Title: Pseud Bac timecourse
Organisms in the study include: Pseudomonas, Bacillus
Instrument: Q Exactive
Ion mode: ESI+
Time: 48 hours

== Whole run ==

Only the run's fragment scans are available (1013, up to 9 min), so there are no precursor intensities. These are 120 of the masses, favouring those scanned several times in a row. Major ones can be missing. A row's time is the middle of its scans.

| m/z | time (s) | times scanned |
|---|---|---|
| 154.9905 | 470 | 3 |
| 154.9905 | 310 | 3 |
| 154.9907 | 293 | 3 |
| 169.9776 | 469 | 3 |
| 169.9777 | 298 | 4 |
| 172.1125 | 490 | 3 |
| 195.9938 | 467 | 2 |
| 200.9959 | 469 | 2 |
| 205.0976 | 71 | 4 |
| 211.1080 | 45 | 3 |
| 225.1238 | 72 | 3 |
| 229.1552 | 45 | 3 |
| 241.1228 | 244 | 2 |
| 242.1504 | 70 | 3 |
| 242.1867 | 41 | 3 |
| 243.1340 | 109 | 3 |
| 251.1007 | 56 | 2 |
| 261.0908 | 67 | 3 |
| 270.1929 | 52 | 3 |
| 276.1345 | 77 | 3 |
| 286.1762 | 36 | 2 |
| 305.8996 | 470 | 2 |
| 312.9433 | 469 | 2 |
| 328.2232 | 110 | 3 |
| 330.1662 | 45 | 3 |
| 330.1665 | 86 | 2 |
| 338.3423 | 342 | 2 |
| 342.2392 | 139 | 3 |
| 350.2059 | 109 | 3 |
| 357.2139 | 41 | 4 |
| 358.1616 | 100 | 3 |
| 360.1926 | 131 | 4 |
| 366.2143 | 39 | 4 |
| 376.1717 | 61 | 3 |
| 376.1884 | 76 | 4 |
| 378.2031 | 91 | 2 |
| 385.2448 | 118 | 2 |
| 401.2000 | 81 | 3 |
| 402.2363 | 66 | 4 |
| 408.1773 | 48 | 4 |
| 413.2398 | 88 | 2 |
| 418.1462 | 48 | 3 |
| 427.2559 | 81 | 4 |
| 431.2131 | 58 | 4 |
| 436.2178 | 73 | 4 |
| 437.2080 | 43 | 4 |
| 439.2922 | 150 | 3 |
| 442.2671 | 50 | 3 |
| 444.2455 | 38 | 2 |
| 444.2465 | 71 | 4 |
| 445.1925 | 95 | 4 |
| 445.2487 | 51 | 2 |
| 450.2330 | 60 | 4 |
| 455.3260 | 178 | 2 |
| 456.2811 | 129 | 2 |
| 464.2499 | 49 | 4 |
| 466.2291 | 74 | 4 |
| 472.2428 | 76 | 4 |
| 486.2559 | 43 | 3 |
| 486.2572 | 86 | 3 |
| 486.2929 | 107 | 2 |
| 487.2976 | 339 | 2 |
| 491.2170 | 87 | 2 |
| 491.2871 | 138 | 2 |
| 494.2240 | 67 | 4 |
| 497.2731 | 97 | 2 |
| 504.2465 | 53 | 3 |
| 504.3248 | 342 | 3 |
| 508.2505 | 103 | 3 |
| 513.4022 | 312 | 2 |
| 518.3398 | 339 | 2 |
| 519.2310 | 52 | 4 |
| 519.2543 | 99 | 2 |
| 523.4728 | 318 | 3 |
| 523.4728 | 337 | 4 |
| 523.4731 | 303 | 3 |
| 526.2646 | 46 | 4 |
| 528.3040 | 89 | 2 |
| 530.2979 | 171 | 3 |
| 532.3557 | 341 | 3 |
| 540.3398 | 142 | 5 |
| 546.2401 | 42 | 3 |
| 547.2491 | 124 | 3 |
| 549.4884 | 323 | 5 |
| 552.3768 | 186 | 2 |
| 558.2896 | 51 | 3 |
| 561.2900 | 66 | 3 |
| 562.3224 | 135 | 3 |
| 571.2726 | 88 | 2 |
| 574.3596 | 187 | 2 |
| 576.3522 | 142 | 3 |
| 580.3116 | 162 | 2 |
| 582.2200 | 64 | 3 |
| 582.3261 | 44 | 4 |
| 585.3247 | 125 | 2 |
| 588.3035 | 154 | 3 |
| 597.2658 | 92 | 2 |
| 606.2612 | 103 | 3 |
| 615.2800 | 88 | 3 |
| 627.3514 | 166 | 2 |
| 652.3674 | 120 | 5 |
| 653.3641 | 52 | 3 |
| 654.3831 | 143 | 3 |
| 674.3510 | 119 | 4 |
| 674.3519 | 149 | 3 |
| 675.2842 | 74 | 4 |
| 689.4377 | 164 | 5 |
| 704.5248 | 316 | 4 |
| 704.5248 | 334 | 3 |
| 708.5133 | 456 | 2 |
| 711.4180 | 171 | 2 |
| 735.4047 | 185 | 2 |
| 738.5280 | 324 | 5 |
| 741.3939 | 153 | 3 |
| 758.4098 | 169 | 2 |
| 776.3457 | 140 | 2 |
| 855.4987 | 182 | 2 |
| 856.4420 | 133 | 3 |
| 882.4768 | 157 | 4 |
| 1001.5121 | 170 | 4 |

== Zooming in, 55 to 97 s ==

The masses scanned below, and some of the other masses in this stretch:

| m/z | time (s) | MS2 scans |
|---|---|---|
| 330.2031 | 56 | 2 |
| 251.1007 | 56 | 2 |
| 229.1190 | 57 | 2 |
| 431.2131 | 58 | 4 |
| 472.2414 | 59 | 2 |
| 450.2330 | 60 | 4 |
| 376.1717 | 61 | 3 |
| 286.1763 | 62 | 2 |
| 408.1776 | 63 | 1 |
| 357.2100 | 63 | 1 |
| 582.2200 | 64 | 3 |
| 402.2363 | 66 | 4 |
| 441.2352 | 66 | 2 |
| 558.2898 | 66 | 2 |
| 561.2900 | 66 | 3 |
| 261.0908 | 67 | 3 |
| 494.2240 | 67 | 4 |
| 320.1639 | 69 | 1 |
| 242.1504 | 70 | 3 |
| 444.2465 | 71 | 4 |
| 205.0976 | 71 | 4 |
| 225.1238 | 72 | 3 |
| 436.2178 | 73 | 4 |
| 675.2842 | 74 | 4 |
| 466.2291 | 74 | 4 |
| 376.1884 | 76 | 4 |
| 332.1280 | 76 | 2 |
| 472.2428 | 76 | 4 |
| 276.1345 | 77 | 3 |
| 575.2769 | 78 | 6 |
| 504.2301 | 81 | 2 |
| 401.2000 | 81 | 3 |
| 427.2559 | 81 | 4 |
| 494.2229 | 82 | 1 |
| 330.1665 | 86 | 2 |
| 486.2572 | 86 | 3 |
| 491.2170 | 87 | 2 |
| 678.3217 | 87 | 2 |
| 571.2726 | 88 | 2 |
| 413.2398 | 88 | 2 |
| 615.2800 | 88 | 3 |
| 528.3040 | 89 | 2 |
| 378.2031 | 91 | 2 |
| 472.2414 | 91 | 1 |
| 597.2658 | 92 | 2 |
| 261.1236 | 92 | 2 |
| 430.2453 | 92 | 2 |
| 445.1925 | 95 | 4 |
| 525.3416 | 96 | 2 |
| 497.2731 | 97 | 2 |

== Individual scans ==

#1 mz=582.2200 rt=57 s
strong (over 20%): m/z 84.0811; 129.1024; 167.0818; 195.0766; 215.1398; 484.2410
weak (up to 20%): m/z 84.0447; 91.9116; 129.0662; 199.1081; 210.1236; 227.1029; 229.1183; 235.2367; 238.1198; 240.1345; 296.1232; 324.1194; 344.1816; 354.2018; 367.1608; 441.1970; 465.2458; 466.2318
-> Ion C21H37N5O12P+, likely [M+H]+ of C21H36N5O12P; structure open.
Annotated peaks: 84.0447 C4H6NO+; 84.0811 C5H10N+; 129.1024 C6H13N2O+; 167.0818 C8H11N2O2+; 195.0766 C9H11N2O3+; 199.1081 C9H15N2O3+; 210.1236 C10H16N3O2+; 215.1398 C10H19N2O3+; 227.1029 C10H15N2O4+; 240.1345 C11H18N3O3+; 484.2410 C21H34N5O8+ (loss of H3PO4)

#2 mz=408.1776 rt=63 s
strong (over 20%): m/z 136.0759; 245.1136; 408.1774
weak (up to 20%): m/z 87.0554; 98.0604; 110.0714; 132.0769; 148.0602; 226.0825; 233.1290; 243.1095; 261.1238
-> Likely Tyr-Pro-Glu, NC(Cc1ccc(O)cc1)C(=O)N1CCCC1C(=O)NC(CCC(=O)O)C(=O)O or a close isomer (C19H25N3O7, [M+H]+).
Annotated peaks: 132.0769 C4H10N3O2+; 136.0759 C8H10NO+; 148.0602 C5H10NO4+; 233.1290 C13H17N2O2+; 245.1136 C10H17N2O5+; 261.1238 C14H17N2O3+; 408.1774 C19H26N3O7+ (precursor)

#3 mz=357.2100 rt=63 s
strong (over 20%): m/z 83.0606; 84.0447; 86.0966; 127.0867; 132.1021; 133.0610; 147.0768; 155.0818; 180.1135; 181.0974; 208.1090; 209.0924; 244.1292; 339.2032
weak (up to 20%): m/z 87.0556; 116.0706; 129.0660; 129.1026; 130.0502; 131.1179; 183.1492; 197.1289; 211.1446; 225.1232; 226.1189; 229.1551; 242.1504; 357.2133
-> Small ions: 130.0502 C5H8NO3+, 129.0660 C5H9N2O2+, 116.0706 C5H10NO2+, 87.0556 C3H7N2O+, 86.0966 C5H12N+, 84.0447 C4H6NO+, 83.0606 C4H7N2+. No formula scored well. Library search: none.

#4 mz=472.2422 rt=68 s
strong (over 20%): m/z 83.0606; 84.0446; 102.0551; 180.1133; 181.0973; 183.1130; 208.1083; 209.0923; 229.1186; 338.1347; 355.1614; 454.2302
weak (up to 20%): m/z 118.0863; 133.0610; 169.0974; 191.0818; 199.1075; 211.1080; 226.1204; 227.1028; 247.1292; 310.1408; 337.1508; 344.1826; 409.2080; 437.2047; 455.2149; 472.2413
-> Ion C20H34N5O8+, likely [M+H]+ of C20H33N5O8; structure open.
Possible structures for C20H33N5O8 [M+H]+ (probability): 13% CC(C)C(NC(=O)C(CCC(=O)O)NC(=O)C1CCCN1C(=O)C(N)CCC(N)=O)C(=O)O (in silico); 3% CC(C)C(NC(=O)C(CCC(=O)O)NC(=O)C(CCC(N)=O)NC(=O)C1CCCN1)C(=O)O (in silico); 84% something else
Annotated peaks: 83.0606 C4H7N2+; 84.0446 C4H6NO+; 102.0551 C4H8NO2+; 118.0863 C5H12NO2+; 133.0610 C4H9N2O3+; 180.1133 C9H14N3O+; 181.0973 C9H13N2O2+; 183.1130 C9H15N2O2+; 191.0818 C10H11N2O2+; 199.1075 C9H15N2O3+; 208.1083 C10H14N3O2+; 209.0923 C10H13N2O3+; 211.1080 C10H15N2O3+; 227.1028 C10H15N2O4+; 229.1186 C10H17N2O4+; 247.1292 C10H19N2O5+; 310.1408 C14H20N3O5+; 337.1508 C15H21N4O5+; 338.1347 C15H20N3O6+; 355.1614 C15H23N4O6+; 409.2080 C19H29N4O6+ (loss of CH5NO2); 454.2302 C20H32N5O7+ (loss of H2O); 455.2149 C20H31N4O8+ (loss of NH3); 472.2413 C20H34N5O8+ (precursor)

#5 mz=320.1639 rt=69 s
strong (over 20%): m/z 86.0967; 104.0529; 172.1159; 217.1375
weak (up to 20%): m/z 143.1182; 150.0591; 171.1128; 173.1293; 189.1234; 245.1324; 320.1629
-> [M+H]+ of C13H25N3O4S; a weak lead is Met-Leu-Gly, CSCCC(N)C(=O)NC(CC(C)C)C(=O)NCC(=O)O or something close to it.
Possible structures for C13H25N3O4S [M+H]+ (probability): 19% Met-Leu-Gly, CSCCC(N)C(=O)NC(CC(C)C)C(=O)NCC(=O)O; 11% Met-Ile-Gly, CCC(C)C(NC(=O)C(N)CCSC)C(=O)NCC(=O)O; 70% something else
Annotated peaks: 86.0967 C5H12N+; 104.0529 C4H10NS+; 143.1182 C7H15N2O+; 172.1159 C9H18NS+; 189.1234 C8H17N2O3+; 217.1375 C10H21N2OS+; 245.1324 C11H21N2O2S+ (loss of C2H5NO2); 320.1629 C13H26N3O4S+ (precursor)

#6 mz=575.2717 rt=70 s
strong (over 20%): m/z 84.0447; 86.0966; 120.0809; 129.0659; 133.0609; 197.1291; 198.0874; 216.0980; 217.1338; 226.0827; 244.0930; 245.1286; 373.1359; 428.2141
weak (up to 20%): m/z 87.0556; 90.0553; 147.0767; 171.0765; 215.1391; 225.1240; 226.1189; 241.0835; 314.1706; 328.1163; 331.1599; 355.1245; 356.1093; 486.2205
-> Small ions: 171.0765 C7H11N2O3+, 129.0659 C5H9N2O2+, 120.0809 C8H10N+, 90.0553 C3H8NO2+, 87.0556 C3H7N2O+, 86.0966 C5H12N+, 84.0447 C4H6NO+. No formula scored well. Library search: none.

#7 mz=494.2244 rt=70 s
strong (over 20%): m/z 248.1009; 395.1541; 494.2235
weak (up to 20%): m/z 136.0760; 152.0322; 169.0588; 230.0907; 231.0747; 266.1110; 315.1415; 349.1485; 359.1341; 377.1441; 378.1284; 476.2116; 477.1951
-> Ion C20H33N5NaO8+, likely [M+Na]+ of C20H33N5O8; structure open.
Annotated peaks: 169.0588 C5H10N2NaO3+; 230.0907 C10H13N3NaO2+; 349.1485 C14H22N4NaO5+; 476.2116 C20H31N5NaO7+ (loss of H2O); 477.1951 C20H30N4NaO8+ (loss of NH3); 494.2235 C20H33N5NaO8+ (precursor)

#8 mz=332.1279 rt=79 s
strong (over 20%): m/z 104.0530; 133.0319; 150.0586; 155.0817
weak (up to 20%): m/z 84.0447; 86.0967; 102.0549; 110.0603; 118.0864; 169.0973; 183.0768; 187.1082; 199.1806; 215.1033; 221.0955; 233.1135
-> [M+H-H2O]+ of C13H23N3O6S; a weak lead is Glu-Ala-Met, CSCCC(NC(=O)C(C)NC(=O)C(N)CCC(=O)O)C(=O)O or something close to it.
Possible structures (probability): 29% Glu-Ala-Met, CSCCC(NC(=O)C(C)NC(=O)C(N)CCC(=O)O)C(=O)O as [M+H-H2O]+; 10% CSCCC(NC(=O)C(C)NC(=O)C1CCC(=O)N1)C(=O)O as [M+H]+ (in silico); 61% something else
Annotated peaks: 84.0447 C4H6NO+; 86.0967 C5H12N+; 102.0549 C4H8NO2+; 104.0530 C4H10NS+; 133.0319 C5H9O2S+; 150.0586 C5H12NO2S+; 155.0817 C7H11N2O2+; 183.0768 C8H11N2O3+; 187.1082 C8H15N2O3+; 215.1033 C9H15N2O4+; 221.0955 C8H17N2O3S+

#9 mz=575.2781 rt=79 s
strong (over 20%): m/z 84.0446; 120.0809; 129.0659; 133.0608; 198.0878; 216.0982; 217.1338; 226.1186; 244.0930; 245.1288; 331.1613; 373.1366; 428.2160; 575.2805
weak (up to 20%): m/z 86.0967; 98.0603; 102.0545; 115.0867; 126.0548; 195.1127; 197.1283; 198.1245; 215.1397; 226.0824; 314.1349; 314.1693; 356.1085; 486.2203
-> Small ions: 129.0659 C5H9N2O2+, 120.0809 C8H10N+, 115.0867 C5H11N2O+, 102.0545 C4H8NO2+, 86.0967 C5H12N+, 84.0446 C4H6NO+. No formula scored well. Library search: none.

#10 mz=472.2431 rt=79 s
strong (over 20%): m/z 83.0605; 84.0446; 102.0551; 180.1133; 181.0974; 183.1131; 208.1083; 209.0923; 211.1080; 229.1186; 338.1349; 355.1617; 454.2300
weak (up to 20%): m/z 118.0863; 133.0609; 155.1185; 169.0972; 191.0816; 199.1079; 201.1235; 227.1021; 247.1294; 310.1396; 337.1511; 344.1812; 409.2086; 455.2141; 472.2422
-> Ion C20H34N5O8+, likely [M+H]+ of C20H33N5O8; structure open.
Possible structures for C20H33N5O8 [M+H]+ (probability): 13% CC(C)C(NC(=O)C(CCC(=O)O)NC(=O)C1CCCN1C(=O)C(N)CCC(N)=O)C(=O)O (in silico); 3% CC(C)C(NC(=O)C(CCC(=O)O)NC(=O)C(CCC(N)=O)NC(=O)C1CCCN1)C(=O)O (in silico); 84% something else
Annotated peaks: 83.0605 C4H7N2+; 84.0446 C4H6NO+; 102.0551 C4H8NO2+; 118.0863 C5H12NO2+; 133.0609 C4H9N2O3+; 169.0972 C8H13N2O2+; 180.1133 C9H14N3O+; 181.0974 C9H13N2O2+; 183.1131 C9H15N2O2+; 191.0816 C10H11N2O2+; 199.1079 C9H15N2O3+; 208.1083 C10H14N3O2+; 209.0923 C10H13N2O3+; 211.1080 C10H15N2O3+; 227.1021 C10H15N2O4+; 229.1186 C10H17N2O4+; 247.1294 C10H19N2O5+; 337.1511 C15H21N4O5+; 338.1349 C15H20N3O6+; 355.1617 C15H23N4O6+; 409.2086 C19H29N4O6+ (loss of CH5NO2); 454.2300 C20H32N5O7+ (loss of H2O); 455.2141 C20H31N4O8+ (loss of NH3); 472.2422 C20H34N5O8+ (precursor)

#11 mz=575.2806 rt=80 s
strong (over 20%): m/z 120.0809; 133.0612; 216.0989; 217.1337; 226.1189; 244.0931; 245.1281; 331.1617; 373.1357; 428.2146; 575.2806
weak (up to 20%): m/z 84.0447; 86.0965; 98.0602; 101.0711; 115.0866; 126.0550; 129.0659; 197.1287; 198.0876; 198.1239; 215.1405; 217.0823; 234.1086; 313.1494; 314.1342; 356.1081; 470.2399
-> Likely NC(=O)CCC(NC(=O)C1CCCN1C(=O)C1CCCN1C(=O)C(N)Cc1ccccc1)C(=O)NC(CO)C(=O)O or a close isomer (C27H38N6O8, [M+H]+). Likely class: Polypeptides. A better scan would help confirm this.
Annotated peaks: 84.0447 C4H6NO+; 86.0965 C5H12N+; 98.0602 C5H8NO+; 101.0711 C4H9N2O+; 115.0866 C5H11N2O+; 120.0809 C8H10N+; 126.0550 C6H8NO2+; 129.0659 C5H9N2O2+; 133.0612 C4H9N2O3+; 197.1287 C10H17N2O2+; 198.0876 C8H12N3O3+; 198.1239 C9H16N3O2+; 215.1405 C10H19N2O3+; 216.0989 C8H14N3O4+; 217.1337 C13H17N2O+; 226.1189 C10H16N3O3+; 234.1086 C8H16N3O5+; 244.0931 C9H14N3O5+; 245.1281 C14H17N2O2+; 313.1494 C13H21N4O5+; 314.1342 C13H20N3O6+; 331.1617 C13H23N4O6+; 356.1081 C14H18N3O8+; 373.1357 C14H21N4O8+; 428.2146 C18H30N5O7+; 470.2399 C24H32N5O5+; 575.2806 C27H39N6O8+ (precursor)

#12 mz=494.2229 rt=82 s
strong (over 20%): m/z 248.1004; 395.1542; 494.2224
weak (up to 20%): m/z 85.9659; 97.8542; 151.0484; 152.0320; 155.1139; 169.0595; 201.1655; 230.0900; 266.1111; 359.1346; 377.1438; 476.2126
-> Ion C20H33N5NaO8+, likely [M+Na]+ of C20H33N5O8; structure open.
Annotated peaks: 151.0484 C5H8N2NaO2+; 152.0320 C5H7NNaO3+; 476.2126 C20H31N5NaO7+ (loss of H2O); 494.2224 C20H33N5NaO8+ (precursor)

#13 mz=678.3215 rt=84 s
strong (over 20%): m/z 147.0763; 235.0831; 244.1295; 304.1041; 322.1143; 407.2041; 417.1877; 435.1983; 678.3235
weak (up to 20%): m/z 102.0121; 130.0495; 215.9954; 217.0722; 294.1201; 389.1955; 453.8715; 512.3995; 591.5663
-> Ion formula probably C29H44N9O10+. Likely class: Polypeptides.
Annotated peaks: 130.0495 C5H8NO3+; 147.0763 C5H11N2O3+; 235.0831 C10H11N4O3+; 678.3235 C29H44N9O10+ (precursor)

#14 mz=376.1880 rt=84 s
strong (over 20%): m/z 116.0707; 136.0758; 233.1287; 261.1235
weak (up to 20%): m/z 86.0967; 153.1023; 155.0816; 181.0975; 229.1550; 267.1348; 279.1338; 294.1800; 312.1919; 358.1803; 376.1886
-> Likely Pro-Tyr-Pro, O=C(NC(Cc1ccc(O)cc1)C(=O)N1CCCC1C(=O)O)C1CCCN1 or a close isomer (C19H25N3O5, [M+H]+).
Annotated peaks: 116.0707 C5H10NO2+; 136.0758 C8H10NO+; 233.1287 C13H17N2O2+; 261.1235 C14H17N2O3+; 279.1338 C14H19N2O4+ (loss of C5H7NO); 376.1886 C19H26N3O5+ (precursor)

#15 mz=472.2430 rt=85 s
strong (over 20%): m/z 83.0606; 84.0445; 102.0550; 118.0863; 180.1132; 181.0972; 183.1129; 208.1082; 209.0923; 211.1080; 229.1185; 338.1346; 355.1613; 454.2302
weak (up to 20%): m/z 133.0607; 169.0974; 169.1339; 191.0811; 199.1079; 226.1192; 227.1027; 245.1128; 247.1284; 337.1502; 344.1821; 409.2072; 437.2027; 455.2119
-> Ion C20H34N5O8+, likely [M+H]+ of C20H33N5O8; structure open.
Possible structures for C20H33N5O8 [M+H]+ (probability): 13% CC(C)C(NC(=O)C(CCC(=O)O)NC(=O)C1CCCN1C(=O)C(N)CCC(N)=O)C(=O)O (in silico); 3% CC(C)C(NC(=O)C(CCC(=O)O)NC(=O)C(CCC(N)=O)NC(=O)C1CCCN1)C(=O)O (in silico); 84% something else
Annotated peaks: 83.0606 C4H7N2+; 84.0445 C4H6NO+; 102.0550 C4H8NO2+; 118.0863 C5H12NO2+; 133.0607 C4H9N2O3+; 169.0974 C8H13N2O2+; 169.1339 C9H17N2O+; 180.1132 C9H14N3O+; 181.0972 C9H13N2O2+; 183.1129 C9H15N2O2+; 191.0811 C10H11N2O2+; 199.1079 C9H15N2O3+; 208.1082 C10H14N3O2+; 209.0923 C10H13N2O3+; 211.1080 C10H15N2O3+; 226.1192 C10H16N3O3+; 227.1027 C10H15N2O4+; 229.1185 C10H17N2O4+; 245.1128 C10H17N2O5+; 247.1284 C10H19N2O5+; 337.1502 C15H21N4O5+; 338.1346 C15H20N3O6+; 344.1821 C15H26N3O6+; 355.1613 C15H23N4O6+; 409.2072 C19H29N4O6+ (loss of CH5NO2); 437.2027 C20H29N4O7+ (loss of H2O + NH3); 454.2302 C20H32N5O7+ (loss of H2O); 455.2119 C20H31N4O8+ (loss of NH3)

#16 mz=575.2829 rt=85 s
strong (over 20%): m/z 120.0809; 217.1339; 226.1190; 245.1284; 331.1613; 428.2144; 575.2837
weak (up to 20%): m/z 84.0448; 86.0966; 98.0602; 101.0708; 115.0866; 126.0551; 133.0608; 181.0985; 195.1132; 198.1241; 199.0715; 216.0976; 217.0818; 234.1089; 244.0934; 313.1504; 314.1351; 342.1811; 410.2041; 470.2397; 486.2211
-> Likely NC(=O)CCC(NC(=O)C1CCCN1C(=O)C1CCCN1C(=O)C(N)Cc1ccccc1)C(=O)NC(CO)C(=O)O or a close isomer (C27H38N6O8, [M+H]+). Likely class: Polypeptides.
Annotated peaks: 84.0448 C4H6NO+; 86.0966 C5H12N+; 98.0602 C5H8NO+; 101.0708 C4H9N2O+; 115.0866 C5H11N2O+; 120.0809 C8H10N+; 126.0551 C6H8NO2+; 133.0608 C4H9N2O3+; 198.1241 C9H16N3O2+; 216.0976 C8H14N3O4+; 217.0818 C8H13N2O5+; 217.1339 C13H17N2O+; 226.1190 C10H16N3O3+; 234.1089 C8H16N3O5+; 244.0934 C9H14N3O5+; 245.1284 C14H17N2O2+; 313.1504 C13H21N4O5+; 314.1351 C13H20N3O6+; 331.1613 C13H23N4O6+; 342.1811 C19H24N3O3+; 410.2041 C18H28N5O6+; 428.2144 C18H30N5O7+; 470.2397 C24H32N5O5+; 575.2837 C27H39N6O8+ (precursor)

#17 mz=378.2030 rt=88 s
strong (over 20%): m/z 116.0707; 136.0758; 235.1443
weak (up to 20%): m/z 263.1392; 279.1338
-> Ion C19H28N3O5+, likely [M+H]+ of C19H27N3O5; structure open. Likely class: Carboxylic acids and derivatives.
Possible structures for C19H27N3O5 [M+H]+ (probability): 27% Val-Tyr-Pro, CC(C)C(N)C(=O)NC(Cc1ccc(O)cc1)C(=O)N1CCCC1C(=O)O; 20% Tyr-Val-Pro, CC(C)C(NC(=O)C(N)Cc1ccc(O)cc1)C(=O)N1CCCC1C(=O)O; 53% something else
Annotated peaks: 116.0707 C5H10NO2+; 136.0758 C8H10NO+; 235.1443 C13H19N2O2+; 263.1392 C14H19N2O3+; 279.1338 C14H19N2O4+ (loss of C5H9NO)

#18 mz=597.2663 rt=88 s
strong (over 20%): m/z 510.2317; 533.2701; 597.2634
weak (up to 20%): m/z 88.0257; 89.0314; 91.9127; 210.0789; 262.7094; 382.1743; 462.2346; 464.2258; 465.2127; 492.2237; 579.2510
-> Ion C27H38N6NaO8+, likely [M+Na]+ of C27H38N6O8; structure open. A better scan would help confirm this.
Possible structures for C27H38N6O8 [M+Na]+ (probability): 31% NC(=O)CCC(NC(=O)C1CCCN1C(=O)C1CCCN1C(=O)C(N)Cc1ccccc1)C(=O)NC(CO)C(=O)O; 69% something else
Annotated peaks: 510.2317 C24H33N5NaO6+ (loss of C3H5NO2); 579.2510 C27H36N6NaO7+ (loss of H2O); 597.2634 C27H38N6NaO8+ (precursor)

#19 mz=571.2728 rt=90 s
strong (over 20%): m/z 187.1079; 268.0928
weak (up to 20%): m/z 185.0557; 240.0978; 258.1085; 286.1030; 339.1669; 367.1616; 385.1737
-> Ion C24H39N6O10+, likely [M+H]+ of C24H38N6O10; structure open.
Annotated peaks: 185.0557 C7H9N2O4+; 187.1079 C8H15N2O3+; 240.0978 C10H14N3O4+; 268.0928 C11H14N3O5+; 286.1030 C11H16N3O6+

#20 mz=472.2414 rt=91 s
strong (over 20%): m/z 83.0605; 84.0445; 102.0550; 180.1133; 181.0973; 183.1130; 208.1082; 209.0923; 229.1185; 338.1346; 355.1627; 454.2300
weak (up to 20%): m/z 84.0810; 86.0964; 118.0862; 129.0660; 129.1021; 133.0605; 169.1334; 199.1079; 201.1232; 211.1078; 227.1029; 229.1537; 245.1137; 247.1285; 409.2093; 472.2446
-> Ion C20H34N5O8+, likely [M+H]+ of C20H33N5O8; structure open.
Possible structures for C20H33N5O8 [M+H]+ (probability): 13% CC(C)C(NC(=O)C(CCC(=O)O)NC(=O)C1CCCN1C(=O)C(N)CCC(N)=O)C(=O)O (in silico); 3% CC(C)C(NC(=O)C(CCC(=O)O)NC(=O)C(CCC(N)=O)NC(=O)C1CCCN1)C(=O)O (in silico); 84% something else
Annotated peaks: 83.0605 C4H7N2+; 84.0445 C4H6NO+; 86.0964 C5H12N+; 102.0550 C4H8NO2+; 118.0862 C5H12NO2+; 129.1021 C6H13N2O+; 133.0605 C4H9N2O3+; 180.1133 C9H14N3O+; 181.0973 C9H13N2O2+; 183.1130 C9H15N2O2+; 208.1082 C10H14N3O2+; 209.0923 C10H13N2O3+; 211.1078 C10H15N2O3+; 229.1185 C10H17N2O4+; 245.1137 C10H17N2O5+; 247.1285 C10H19N2O5+; 338.1346 C15H20N3O6+; 355.1627 C15H23N4O6+; 409.2093 C19H29N4O6+ (loss of CH5NO2); 454.2300 C20H32N5O7+ (loss of H2O); 472.2446 C20H34N5O8+ (precursor)

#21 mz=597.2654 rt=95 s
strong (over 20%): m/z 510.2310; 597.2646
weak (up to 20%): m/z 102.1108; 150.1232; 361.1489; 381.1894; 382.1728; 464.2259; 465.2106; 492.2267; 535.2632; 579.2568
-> Ion C27H38N6NaO8+, likely [M+Na]+ of C27H38N6O8; structure open.
Possible structures for C27H38N6O8 [M+Na]+ (probability): 43% NC(=O)CCC(NC(=O)C1CCCN1C(=O)C1CCCN1C(=O)C(N)Cc1ccccc1)C(=O)NC(CO)C(=O)O; 57% something else
Annotated peaks: 150.1232 C5H16N3O2+; 492.2267 C26H30N5O5+; 510.2310 C24H33N5NaO6+ (loss of C3H5NO2); 535.2632 C26H36N6NaO5+ (loss of CH2O3); 579.2568 C27H36N6NaO7+ (loss of H2O); 597.2646 C27H38N6NaO8+ (precursor)

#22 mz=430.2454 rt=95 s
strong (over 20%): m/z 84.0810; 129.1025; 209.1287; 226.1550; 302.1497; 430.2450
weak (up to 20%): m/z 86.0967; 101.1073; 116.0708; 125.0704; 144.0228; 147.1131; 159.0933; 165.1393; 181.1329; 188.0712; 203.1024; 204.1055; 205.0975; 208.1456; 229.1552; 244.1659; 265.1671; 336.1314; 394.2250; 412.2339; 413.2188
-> Likely NCCCCC(N)C(=O)N1CCCC1C(=O)NC(Cc1c[nH]c2ccccc12)C(=O)O or a close isomer (C22H31N5O4, [M+H]+). Likely class: Carboxylic acids and derivatives.
Annotated peaks: 84.0810 C5H10N+; 86.0967 C5H12N+; 129.1025 C6H13N2O+; 165.1393 C10H17N2+; 188.0712 C11H10NO2+; 203.1024 C8H15N2O4+; 205.0975 C11H13N2O2+; 208.1456 C11H18N3O+; 209.1287 C11H17N2O2+; 226.1550 C11H20N3O2+; 302.1497 C16H20N3O3+; 412.2339 C22H30N5O3+ (loss of H2O); 430.2450 C22H32N5O4+ (precursor)

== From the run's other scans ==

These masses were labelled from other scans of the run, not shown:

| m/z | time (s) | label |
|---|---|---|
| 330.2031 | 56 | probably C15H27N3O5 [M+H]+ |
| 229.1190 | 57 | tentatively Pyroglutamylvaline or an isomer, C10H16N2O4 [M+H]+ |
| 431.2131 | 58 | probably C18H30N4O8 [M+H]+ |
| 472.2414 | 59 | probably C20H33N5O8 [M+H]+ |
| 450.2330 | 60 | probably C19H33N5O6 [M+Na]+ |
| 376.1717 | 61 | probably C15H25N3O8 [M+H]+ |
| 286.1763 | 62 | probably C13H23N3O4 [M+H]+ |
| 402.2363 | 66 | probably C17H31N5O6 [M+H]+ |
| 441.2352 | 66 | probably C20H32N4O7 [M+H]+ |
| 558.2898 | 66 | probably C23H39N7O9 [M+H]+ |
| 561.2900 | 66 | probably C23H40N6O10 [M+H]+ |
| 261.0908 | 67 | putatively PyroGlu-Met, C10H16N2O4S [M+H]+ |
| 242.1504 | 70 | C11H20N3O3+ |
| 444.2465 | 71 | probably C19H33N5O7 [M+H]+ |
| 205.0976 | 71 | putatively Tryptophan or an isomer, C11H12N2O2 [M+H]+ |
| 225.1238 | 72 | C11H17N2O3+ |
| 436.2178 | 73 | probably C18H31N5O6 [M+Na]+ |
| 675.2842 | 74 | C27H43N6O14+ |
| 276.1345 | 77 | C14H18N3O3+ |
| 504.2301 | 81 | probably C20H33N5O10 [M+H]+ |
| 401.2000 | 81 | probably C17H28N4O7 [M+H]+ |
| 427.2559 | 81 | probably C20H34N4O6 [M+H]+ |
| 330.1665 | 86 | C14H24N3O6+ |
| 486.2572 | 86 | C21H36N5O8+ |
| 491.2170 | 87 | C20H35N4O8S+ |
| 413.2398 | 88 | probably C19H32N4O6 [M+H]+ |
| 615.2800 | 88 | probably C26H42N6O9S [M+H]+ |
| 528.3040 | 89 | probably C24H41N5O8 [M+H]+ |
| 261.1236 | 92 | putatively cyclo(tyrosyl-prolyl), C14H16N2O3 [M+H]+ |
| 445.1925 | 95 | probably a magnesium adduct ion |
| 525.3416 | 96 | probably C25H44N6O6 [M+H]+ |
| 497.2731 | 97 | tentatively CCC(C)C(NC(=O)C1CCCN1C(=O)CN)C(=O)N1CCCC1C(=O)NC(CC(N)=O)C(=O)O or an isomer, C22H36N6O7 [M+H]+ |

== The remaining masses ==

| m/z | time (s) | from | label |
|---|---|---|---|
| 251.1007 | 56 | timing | probably [M+Na]+ of the molecule that gives 229.1190 (tentatively Pyroglutamylvaline or an isomer) |
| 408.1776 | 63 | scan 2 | likely Tyr-Pro-Glu or an isomer, C19H25N3O7 [M+H]+ |
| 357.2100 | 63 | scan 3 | no label |
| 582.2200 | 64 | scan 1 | probably C21H36N5O12P [M+H]+ |
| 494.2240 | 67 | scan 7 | probably C20H33N5O8 [M+Na]+ |
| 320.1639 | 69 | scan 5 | tentatively Met-Leu-Gly or an isomer, C13H25N3O4S [M+H]+ |
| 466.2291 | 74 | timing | probably [M+Na]+ of the molecule that gives 444.2465 (C19H33N5O7) |
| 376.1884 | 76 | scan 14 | likely Pro-Tyr-Pro or an isomer, C19H25N3O5 [M+H]+ |
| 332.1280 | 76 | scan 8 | tentatively Glu-Ala-Met or an isomer, C13H23N3O6S [M+H-H2O]+ |
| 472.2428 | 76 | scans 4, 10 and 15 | probably C20H33N5O8 [M+H]+ |
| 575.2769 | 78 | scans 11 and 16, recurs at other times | likely NC(=O)CCC(NC(=O)C1CCCN1C(=O)C1CCCN1C(=O)C(N)Cc1ccccc1)C(=O)NC(CO)C(=O)O or an isomer, C27H38N6O8 [M+H]+ (perhaps background, or a peak's tail) |
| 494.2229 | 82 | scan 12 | probably C20H33N5O8 [M+Na]+ |
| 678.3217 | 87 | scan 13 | tentatively C29H44N9O10+ |
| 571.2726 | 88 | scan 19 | probably C24H38N6O10 [M+H]+ |
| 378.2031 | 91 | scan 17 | probably C19H27N3O5 [M+H]+ |
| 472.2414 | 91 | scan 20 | probably C20H33N5O8 [M+H]+ |
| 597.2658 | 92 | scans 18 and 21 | probably C27H38N6O8 [M+Na]+ |
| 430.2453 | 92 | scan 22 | likely NCCCCC(N)C(=O)N1CCCC1C(=O)NC(Cc1c[nH]c2ccccc12)C(=O)O or an isomer, C22H31N5O4 [M+H]+ |

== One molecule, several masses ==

- At 57 s, 2 masses probably come from one molecule, tentatively Pyroglutamylvaline or an isomer (C10H16N2O4): 229.1190 [M+H]+ and 251.1007 [M+Na]+.
- At 71 s, 2 masses probably come from one molecule, C19H33N5O7: 444.2465 [M+H]+ and 466.2291 [M+Na]+.